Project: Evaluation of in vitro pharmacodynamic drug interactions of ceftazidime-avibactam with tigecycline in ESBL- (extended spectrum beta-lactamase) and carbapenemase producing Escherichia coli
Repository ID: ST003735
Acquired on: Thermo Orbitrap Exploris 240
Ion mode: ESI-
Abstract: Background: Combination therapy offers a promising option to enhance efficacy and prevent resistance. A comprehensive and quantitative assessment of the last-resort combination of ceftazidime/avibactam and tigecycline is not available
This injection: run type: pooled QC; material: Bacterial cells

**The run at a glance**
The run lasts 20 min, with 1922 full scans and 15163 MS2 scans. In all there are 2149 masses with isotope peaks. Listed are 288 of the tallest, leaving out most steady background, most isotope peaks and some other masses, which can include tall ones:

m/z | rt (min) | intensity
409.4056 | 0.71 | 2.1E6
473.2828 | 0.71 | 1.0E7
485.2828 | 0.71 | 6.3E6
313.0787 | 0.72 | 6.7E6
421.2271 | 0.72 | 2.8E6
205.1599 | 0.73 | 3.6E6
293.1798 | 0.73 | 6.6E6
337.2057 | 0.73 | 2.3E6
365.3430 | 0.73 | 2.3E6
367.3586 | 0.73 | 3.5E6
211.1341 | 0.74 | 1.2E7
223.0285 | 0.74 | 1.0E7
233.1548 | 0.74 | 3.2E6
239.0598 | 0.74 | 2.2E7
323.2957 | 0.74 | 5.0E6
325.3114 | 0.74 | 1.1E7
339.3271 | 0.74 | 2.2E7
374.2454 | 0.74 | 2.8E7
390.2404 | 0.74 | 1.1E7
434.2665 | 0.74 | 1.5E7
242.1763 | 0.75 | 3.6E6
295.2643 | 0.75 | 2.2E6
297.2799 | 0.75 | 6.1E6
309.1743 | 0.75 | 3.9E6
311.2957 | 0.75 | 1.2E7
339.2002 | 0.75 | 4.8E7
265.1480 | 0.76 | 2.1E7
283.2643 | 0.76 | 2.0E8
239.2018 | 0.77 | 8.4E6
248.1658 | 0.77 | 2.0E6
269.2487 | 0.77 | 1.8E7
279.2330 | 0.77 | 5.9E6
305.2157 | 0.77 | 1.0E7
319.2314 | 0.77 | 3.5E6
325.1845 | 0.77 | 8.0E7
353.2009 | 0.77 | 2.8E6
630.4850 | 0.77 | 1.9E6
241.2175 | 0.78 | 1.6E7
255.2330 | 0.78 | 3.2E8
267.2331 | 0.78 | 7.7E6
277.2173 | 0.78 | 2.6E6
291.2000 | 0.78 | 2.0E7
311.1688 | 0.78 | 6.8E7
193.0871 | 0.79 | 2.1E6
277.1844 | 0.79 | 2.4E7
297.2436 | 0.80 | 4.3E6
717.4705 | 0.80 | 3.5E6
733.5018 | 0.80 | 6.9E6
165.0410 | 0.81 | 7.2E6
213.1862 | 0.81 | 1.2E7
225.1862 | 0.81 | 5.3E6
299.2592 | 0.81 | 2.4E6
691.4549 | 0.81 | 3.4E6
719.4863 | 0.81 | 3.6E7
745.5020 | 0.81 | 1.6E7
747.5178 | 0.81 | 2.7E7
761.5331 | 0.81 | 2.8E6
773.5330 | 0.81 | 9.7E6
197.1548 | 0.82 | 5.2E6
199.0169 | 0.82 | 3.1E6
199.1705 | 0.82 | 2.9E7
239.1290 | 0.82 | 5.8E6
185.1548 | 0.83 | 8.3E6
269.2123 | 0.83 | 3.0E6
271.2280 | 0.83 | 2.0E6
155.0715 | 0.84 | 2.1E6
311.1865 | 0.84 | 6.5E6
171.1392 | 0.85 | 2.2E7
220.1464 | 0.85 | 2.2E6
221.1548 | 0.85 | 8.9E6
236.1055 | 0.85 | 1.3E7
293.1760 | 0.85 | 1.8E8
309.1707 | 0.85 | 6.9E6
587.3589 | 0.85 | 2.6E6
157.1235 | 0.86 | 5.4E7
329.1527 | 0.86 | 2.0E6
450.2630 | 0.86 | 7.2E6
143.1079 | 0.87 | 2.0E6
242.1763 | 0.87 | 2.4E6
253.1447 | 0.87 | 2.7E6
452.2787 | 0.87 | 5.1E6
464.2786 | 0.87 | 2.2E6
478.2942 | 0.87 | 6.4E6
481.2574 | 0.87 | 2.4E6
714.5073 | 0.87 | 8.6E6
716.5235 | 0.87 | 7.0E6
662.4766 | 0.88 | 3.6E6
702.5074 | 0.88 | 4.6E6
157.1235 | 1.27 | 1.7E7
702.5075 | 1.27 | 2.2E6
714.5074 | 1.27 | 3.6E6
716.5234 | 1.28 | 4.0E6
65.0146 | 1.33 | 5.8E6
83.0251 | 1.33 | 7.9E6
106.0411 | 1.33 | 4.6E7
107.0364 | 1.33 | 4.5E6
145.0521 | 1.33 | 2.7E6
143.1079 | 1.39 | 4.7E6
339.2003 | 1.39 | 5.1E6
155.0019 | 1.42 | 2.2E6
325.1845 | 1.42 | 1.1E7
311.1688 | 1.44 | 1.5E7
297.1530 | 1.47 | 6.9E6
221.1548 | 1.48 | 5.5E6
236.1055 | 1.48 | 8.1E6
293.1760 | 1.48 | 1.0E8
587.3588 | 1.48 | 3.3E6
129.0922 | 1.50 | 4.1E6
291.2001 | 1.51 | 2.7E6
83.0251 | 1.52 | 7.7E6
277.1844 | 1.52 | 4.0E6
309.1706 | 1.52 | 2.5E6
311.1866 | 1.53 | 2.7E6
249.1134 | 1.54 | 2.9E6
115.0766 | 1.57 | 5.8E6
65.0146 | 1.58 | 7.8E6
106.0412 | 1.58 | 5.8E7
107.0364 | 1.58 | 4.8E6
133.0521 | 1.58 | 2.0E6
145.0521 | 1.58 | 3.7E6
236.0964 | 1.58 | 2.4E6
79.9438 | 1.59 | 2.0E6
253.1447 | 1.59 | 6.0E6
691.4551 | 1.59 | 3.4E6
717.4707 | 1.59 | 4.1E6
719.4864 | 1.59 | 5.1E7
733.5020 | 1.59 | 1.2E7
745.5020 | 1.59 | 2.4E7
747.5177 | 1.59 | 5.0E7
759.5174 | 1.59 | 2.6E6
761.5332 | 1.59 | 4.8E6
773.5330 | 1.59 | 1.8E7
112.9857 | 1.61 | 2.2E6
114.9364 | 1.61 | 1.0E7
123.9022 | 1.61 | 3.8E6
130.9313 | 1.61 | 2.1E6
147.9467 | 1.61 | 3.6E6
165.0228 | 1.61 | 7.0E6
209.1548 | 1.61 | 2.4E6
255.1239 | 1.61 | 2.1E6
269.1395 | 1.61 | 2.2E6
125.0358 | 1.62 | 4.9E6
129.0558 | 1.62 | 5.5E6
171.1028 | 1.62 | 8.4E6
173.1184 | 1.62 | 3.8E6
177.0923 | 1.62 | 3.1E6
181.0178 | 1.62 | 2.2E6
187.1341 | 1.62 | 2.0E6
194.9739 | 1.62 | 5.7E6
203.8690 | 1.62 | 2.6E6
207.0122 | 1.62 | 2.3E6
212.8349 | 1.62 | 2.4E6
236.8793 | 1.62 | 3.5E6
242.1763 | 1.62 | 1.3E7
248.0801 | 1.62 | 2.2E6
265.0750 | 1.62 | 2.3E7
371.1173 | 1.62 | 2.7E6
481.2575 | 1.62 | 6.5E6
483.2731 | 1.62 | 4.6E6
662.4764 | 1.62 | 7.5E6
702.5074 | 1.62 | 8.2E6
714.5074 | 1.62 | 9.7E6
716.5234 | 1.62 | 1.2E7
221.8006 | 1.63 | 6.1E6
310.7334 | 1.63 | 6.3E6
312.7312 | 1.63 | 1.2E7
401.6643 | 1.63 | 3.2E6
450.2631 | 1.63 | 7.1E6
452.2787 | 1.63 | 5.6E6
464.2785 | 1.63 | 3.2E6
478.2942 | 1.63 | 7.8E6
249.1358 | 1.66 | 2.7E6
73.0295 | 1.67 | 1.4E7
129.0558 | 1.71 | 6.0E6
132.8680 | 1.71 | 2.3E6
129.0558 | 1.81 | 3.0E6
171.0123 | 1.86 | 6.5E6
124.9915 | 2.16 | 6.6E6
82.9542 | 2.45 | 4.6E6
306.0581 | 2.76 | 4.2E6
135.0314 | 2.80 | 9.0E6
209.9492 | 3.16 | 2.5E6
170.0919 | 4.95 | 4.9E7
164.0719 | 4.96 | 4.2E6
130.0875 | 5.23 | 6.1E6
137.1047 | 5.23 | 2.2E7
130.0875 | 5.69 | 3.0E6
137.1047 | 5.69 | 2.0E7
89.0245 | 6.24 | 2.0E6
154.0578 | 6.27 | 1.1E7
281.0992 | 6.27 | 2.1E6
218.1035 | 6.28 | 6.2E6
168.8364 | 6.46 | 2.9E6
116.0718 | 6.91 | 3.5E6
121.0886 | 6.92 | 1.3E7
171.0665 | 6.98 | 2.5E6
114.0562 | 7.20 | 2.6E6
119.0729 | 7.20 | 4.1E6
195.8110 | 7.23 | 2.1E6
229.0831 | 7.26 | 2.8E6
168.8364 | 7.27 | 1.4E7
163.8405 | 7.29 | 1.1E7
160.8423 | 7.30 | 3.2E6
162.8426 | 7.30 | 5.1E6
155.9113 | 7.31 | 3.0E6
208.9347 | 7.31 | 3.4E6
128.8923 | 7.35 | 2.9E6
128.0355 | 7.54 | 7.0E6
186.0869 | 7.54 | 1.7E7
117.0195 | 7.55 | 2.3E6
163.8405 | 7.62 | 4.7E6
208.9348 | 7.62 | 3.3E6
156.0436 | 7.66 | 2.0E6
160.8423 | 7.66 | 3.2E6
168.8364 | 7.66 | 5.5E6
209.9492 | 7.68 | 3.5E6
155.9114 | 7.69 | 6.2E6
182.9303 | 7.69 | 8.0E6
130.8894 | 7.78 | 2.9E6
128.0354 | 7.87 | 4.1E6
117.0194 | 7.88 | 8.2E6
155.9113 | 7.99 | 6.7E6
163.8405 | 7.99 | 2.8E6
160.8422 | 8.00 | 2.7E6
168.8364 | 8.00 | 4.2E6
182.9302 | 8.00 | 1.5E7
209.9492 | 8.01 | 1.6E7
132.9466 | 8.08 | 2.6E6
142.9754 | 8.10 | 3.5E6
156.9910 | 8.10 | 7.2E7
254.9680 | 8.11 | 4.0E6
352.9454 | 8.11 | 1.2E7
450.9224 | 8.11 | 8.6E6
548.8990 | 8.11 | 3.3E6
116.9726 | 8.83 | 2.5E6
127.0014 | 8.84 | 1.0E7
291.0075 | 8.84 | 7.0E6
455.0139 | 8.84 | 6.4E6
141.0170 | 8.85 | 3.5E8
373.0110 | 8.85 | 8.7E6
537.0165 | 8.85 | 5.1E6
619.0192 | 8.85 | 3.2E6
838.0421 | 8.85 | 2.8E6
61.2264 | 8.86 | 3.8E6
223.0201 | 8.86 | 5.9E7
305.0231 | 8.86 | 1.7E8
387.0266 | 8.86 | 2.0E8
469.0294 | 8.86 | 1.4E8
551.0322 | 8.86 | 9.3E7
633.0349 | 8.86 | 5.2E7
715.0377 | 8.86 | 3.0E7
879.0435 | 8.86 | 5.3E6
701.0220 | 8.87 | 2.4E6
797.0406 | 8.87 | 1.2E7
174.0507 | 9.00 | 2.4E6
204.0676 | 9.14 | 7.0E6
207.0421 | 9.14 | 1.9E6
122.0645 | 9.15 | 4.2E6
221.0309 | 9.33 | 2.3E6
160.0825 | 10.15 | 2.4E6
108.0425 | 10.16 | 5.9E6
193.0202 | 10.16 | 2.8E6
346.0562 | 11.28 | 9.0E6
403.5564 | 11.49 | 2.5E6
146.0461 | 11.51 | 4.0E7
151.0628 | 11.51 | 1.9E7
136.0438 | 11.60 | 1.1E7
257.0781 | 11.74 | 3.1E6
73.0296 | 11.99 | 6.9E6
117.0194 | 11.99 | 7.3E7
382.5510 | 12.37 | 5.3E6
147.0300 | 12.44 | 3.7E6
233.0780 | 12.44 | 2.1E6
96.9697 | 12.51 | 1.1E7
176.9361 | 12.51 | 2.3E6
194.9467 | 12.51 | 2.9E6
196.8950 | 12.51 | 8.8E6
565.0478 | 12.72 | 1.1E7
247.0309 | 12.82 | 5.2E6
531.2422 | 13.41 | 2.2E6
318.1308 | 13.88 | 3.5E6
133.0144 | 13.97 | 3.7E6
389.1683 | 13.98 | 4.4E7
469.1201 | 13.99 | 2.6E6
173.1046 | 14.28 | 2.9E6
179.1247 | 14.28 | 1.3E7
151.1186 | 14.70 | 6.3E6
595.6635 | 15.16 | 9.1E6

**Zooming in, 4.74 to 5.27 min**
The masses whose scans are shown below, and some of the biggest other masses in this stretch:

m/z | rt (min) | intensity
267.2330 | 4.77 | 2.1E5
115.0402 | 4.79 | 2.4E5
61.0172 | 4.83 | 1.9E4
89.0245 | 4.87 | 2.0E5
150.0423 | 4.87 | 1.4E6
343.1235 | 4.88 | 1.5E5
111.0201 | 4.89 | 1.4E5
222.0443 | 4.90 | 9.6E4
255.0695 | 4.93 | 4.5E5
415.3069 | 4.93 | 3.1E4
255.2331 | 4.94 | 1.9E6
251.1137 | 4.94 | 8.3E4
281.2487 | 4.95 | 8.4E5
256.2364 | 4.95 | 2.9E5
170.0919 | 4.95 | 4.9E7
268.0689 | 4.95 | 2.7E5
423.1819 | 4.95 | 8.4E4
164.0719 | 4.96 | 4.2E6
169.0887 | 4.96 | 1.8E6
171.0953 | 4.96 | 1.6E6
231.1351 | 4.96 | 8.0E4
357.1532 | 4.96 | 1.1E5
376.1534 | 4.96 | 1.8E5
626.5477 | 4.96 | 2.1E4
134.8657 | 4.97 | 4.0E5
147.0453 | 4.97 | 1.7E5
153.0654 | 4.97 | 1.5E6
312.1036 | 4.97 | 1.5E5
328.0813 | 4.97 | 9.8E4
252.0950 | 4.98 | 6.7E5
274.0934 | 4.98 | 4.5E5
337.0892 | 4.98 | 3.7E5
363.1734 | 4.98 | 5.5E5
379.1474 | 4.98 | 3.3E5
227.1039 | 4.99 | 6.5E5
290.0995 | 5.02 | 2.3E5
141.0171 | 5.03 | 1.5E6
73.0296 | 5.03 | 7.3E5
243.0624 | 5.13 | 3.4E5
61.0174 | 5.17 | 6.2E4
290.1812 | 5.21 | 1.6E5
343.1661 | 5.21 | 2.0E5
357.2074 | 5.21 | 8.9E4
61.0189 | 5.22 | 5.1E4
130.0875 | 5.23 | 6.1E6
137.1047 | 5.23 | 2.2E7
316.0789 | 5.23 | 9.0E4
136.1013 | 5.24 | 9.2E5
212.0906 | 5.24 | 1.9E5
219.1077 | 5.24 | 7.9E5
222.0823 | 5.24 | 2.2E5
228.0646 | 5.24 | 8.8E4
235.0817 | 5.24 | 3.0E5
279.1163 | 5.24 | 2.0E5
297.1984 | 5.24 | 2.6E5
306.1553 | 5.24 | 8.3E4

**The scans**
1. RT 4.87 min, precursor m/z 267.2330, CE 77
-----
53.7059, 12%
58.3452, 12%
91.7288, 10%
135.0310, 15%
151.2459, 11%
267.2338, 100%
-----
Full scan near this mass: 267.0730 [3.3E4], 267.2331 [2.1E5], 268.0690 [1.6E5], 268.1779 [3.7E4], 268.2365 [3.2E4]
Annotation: Ion formula C17H31O2-; adduct and structure open. This scan alone may not settle the call.

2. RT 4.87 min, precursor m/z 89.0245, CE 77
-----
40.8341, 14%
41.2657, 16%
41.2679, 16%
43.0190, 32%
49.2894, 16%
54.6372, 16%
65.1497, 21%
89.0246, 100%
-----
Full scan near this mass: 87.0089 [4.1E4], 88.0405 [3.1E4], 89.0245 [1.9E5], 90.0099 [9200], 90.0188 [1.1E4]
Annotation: Ion formula C3H5O3-; adduct and structure open. This scan alone may not settle the call.

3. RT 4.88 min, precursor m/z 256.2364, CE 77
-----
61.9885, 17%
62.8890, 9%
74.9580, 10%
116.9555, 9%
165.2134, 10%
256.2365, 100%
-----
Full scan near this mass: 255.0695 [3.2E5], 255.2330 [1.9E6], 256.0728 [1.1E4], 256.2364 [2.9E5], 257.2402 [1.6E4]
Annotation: Best ion formula, uncertain: C16H31O2-. What was isolated is the M+1 isotope of that ion.

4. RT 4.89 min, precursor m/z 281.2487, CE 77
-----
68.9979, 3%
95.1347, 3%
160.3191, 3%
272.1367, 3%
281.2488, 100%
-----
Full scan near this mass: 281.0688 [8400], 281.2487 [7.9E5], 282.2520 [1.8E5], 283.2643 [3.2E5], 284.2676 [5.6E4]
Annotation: Ion formula C18H33O2-; adduct and structure open. This scan alone may not settle the call.

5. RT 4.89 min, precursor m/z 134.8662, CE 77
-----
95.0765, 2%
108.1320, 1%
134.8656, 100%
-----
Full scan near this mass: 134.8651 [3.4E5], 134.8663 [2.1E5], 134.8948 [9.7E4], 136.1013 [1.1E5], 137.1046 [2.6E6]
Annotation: Reads as inorganic or metal-containing ion. This scan alone may not settle the call.

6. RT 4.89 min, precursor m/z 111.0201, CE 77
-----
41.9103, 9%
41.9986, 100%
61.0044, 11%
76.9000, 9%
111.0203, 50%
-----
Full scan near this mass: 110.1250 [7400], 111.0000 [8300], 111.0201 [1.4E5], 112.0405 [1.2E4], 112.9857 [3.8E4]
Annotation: Ion formula C4H3N2O2-; adduct and structure open.
Peaks:
- 41.9986 CNO- (C3H3NO lost)
- 111.0203 C4H3N2O2- precursor

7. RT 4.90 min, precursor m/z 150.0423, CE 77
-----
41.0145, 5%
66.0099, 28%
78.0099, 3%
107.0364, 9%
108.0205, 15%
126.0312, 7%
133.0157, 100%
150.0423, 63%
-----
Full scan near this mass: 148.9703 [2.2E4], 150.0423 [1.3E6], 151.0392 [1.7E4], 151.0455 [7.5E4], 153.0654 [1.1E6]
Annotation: C5H5N5O, seen as [M-H]-. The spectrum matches guanine, Nc1nc(=O)c2[nH]cnc2[nH]1 (MSI level 2). Belongs to Imidazopyrimidines.
Peaks:
- 78.0099 C3N3- (C2H4N2O lost)
- 107.0364 C4H3N4- (HNCO lost)
- 108.0205 C4H2N3O- (CH2N2 lost)
- 150.0423 C5H4N5O- precursor

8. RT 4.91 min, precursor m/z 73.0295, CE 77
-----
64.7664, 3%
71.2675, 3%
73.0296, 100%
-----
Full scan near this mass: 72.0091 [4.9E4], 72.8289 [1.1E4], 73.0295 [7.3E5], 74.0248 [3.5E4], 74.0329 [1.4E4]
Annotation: Best ion formula, uncertain: C3H5O2-. This scan alone may not settle the call.

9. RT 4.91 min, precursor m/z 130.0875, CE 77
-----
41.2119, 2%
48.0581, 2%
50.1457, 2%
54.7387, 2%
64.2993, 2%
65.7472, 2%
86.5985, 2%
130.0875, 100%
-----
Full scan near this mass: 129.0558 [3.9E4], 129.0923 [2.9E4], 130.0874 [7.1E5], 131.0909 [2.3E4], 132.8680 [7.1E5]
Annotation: Ion formula C6H12NO2-; adduct and structure open. This scan alone may not settle the call.

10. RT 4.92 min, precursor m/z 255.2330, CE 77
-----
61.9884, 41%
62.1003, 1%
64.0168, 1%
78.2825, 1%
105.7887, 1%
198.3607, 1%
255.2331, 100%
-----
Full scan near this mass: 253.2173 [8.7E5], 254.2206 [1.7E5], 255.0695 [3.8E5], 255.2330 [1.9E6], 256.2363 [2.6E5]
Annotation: Ion formula C16H31O2-; adduct and structure open. This scan alone may not settle the call.

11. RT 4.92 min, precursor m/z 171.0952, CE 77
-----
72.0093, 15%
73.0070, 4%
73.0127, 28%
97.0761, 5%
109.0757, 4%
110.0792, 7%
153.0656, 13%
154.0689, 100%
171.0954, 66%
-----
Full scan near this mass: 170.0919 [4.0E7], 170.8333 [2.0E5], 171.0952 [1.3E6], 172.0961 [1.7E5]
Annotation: Losses from the precursor: NH3 to 154.0689. Formula: undetermined. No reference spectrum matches.

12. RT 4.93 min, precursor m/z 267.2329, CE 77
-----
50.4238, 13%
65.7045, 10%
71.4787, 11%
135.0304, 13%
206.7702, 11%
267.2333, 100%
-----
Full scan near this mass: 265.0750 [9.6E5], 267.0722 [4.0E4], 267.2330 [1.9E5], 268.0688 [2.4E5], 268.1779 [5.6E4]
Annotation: Best ion formula, uncertain: C17H31O2-. This scan alone may not settle the call.

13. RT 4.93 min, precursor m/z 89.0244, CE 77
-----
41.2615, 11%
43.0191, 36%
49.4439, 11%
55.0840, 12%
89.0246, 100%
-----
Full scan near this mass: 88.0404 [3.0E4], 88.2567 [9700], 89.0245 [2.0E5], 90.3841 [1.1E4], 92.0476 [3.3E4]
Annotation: Ion formula C3H5O3-; adduct and structure open. This scan alone may not settle the call.
Peaks:
- 43.0191 C2H3O- (CH2O2 lost)
- 89.0246 C3H5O3- precursor

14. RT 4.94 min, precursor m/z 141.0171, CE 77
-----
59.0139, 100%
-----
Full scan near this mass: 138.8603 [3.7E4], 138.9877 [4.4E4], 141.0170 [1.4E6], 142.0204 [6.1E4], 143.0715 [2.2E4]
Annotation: Best ion formula, uncertain: C4H6NaO4-. This ion alone may not settle the call.
Peaks:
- 59.0139 C2H3O2- (C2H3NaO2 lost)

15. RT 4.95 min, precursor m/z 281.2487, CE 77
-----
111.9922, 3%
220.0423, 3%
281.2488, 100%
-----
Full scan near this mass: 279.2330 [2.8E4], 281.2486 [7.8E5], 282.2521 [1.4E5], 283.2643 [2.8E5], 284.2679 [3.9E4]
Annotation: Best ion formula, uncertain: C18H33O2-. This scan alone may not settle the call.

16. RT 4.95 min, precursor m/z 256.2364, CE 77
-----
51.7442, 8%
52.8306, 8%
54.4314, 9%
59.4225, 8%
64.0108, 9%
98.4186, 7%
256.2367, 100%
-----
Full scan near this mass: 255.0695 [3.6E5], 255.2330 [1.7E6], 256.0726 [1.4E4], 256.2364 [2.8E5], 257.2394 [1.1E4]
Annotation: Best ion formula, uncertain: C16H31O2-. What was isolated is the M+1 isotope of that ion.

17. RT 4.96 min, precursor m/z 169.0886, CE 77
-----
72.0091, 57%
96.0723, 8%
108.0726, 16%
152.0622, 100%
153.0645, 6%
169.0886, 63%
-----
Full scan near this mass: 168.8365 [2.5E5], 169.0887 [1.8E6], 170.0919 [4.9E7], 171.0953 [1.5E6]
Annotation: Losses from the precursor: NH3 to 152.0622. Formula: undetermined. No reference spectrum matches.

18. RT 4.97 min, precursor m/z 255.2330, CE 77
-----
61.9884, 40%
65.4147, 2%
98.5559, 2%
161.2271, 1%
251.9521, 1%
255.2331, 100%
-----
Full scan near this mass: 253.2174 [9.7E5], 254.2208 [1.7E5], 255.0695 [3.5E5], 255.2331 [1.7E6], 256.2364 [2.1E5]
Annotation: Ion formula C16H31O2-; adduct and structure open. This scan alone may not settle the call.

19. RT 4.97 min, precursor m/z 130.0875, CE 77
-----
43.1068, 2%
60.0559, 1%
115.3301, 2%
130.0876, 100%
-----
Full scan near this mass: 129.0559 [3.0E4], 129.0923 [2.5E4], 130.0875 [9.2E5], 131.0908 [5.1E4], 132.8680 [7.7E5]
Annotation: Ion formula C6H12NO2-; adduct and structure open. This scan alone may not settle the call.

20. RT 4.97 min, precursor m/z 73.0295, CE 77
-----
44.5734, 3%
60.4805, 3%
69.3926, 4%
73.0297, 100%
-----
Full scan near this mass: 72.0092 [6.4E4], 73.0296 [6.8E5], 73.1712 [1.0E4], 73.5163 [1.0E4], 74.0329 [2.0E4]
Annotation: Ion formula C3H5O2-; adduct and structure open. This scan alone may not settle the call.

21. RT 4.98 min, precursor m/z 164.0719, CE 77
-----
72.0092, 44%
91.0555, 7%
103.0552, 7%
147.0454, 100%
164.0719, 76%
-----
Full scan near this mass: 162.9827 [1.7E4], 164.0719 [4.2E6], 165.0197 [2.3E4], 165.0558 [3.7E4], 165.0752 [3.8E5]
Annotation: Phenylalanine, NC(Cc1ccccc1)C(=O)O; C9H11NO2, [M-H]-. No standard was run. Likely class: Carboxylic acids and derivatives.
Peaks:
- 72.0092 C2H2NO2- (C7H8 lost)
- 91.0555 C7H7- from *Cc1ccccc1
- 103.0552 C8H7- (CH3NO2 lost)
- 147.0454 C9H7O2- (NH3 lost)
- 164.0719 C9H10NO2- precursor
Ranked candidates for C9H11NO2 [M-H]-:
- Phenylalanine, NC(Cc1ccccc1)C(=O)O (97%)
- other (3%)

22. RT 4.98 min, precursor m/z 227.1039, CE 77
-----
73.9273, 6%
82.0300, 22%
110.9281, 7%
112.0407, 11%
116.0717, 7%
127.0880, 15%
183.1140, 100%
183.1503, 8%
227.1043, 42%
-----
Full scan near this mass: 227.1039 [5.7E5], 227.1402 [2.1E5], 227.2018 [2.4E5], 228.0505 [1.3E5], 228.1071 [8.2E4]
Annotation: Likely Pyroglutamylvaline, CC(C)C(NC(=O)C1CCC(=O)N1)C(=O)O or a close isomer (C10H16N2O4, [M-H]-). Likely class: Carboxylic acids and derivatives.
Peaks:
- 82.0300 C4H4NO-
- 112.0407 C5H6NO2-
- 116.0717 C5H10NO2-
- 127.0880 C6H11N2O-
- 183.1140 C9H15N2O2- (CO2 lost)
- 227.1043 C10H15N2O4- precursor

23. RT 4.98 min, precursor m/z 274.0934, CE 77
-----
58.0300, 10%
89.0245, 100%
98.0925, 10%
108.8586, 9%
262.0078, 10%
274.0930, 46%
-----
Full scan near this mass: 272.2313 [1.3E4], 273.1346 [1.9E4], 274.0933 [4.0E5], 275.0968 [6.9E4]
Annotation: Ion C11H16NO7-, likely [M-H]- of C11H17NO7; structure open.
Peaks:
- 58.0300 C2H4NO-
- 89.0245 C3H5O3-
- 274.0930 C11H16NO7- precursor
Ranked candidates for C11H17NO7 [M-H]-:
- CC(O)=NC1C2OCC(O2)C(O)C1OC(C)C(=O)O (48%)
- CC(=O)NC1C2COC(O2)C(O)C1OC(C)C(=O)O (15%)
- 1-(2-nitrocyclohexa-2,4-dien-1-yl)pentane-1,2,3,4,5-pentol, O=[N+]([O-])C1=CC=CCC1C(O)C(O)C(O)C(O)CO (3%)
- other (34%)

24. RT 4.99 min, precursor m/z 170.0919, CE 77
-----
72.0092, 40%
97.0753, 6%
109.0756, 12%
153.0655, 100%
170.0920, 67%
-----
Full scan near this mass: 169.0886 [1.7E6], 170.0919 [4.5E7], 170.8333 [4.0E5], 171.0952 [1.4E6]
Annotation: Losses from the precursor: NH3 to 153.0655. Formula: undetermined. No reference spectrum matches.

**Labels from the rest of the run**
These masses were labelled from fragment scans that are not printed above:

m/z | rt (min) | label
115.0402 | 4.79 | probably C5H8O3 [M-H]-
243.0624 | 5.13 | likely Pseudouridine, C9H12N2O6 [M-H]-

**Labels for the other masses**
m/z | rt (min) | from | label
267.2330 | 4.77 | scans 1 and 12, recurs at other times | probably C17H31O2- (perhaps background, or a peak's tail)
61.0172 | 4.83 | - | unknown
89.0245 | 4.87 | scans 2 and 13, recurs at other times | probably C3H5O3- (perhaps background, or a peak's tail)
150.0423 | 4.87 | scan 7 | putatively guanine, C5H5N5O [M-H]-
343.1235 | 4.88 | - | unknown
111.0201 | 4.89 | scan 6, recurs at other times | C4H3N2O2- (perhaps background, or a peak's tail)
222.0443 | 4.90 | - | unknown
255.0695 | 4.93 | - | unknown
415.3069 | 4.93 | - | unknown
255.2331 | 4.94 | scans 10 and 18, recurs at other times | probably C16H31O2- (perhaps background, or a peak's tail)
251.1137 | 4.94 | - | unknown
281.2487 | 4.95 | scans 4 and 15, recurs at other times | probably C18H33O2- (perhaps background, or a peak's tail)
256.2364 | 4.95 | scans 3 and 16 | perhaps an isotope peak of C16H31O2-
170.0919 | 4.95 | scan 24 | unknown
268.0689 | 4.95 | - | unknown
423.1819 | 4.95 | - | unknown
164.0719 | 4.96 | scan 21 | Phenylalanine, C9H11NO2 [M-H]-
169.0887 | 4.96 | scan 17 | unknown
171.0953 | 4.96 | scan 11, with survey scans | probably an isotope peak of 170.0919
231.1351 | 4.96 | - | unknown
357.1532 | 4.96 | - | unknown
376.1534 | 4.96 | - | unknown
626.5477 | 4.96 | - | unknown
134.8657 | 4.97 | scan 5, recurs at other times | probably an inorganic or metal-containing ion (perhaps background, or a peak's tail)
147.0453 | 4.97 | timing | probably an in-source fragment of the molecule that gives 164.0719 (Phenylalanine)
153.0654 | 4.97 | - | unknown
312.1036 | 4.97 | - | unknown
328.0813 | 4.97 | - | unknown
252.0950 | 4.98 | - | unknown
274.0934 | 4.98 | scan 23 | probably C11H17NO7 [M-H]-
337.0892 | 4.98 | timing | probably [M+NO3]- of the molecule that gives 274.0934 (C11H17NO7)
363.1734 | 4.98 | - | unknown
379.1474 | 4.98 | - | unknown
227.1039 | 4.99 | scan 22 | likely Pyroglutamylvaline or an isomer, C10H16N2O4 [M-H]-
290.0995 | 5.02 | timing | probably [M+NO3]- of the molecule that gives 227.1039 (likely Pyroglutamylvaline or an isomer)
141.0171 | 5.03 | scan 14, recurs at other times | tentatively C4H6NaO4- (perhaps background, or a peak's tail)
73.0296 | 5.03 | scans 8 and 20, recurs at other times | tentatively C3H5O2- (perhaps background, or a peak's tail)
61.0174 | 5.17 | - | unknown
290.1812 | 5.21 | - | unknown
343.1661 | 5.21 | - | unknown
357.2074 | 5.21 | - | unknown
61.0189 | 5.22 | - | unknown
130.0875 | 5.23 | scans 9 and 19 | probably C6H12NO2-
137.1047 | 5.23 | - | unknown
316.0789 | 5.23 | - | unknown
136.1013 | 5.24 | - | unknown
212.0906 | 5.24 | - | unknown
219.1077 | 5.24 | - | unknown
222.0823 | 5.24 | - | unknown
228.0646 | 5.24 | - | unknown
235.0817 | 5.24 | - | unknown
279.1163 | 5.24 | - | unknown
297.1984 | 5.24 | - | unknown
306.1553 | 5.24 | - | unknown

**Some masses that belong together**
- At 4.96 min, 2 masses probably come from one molecule, Phenylalanine (C9H11NO2): 164.0719 [M-H]- and 147.0453 fragment.
- At 4.98 min, 2 masses probably come from one molecule, C11H17NO7: 274.0934 [M-H]- and 337.0892 [M+NO3]-.
- At 4.99 min, 2 masses probably come from one molecule, likely Pyroglutamylvaline or an isomer (C10H16N2O4): 227.1039 [M-H]- and 290.0995 [M+NO3]-.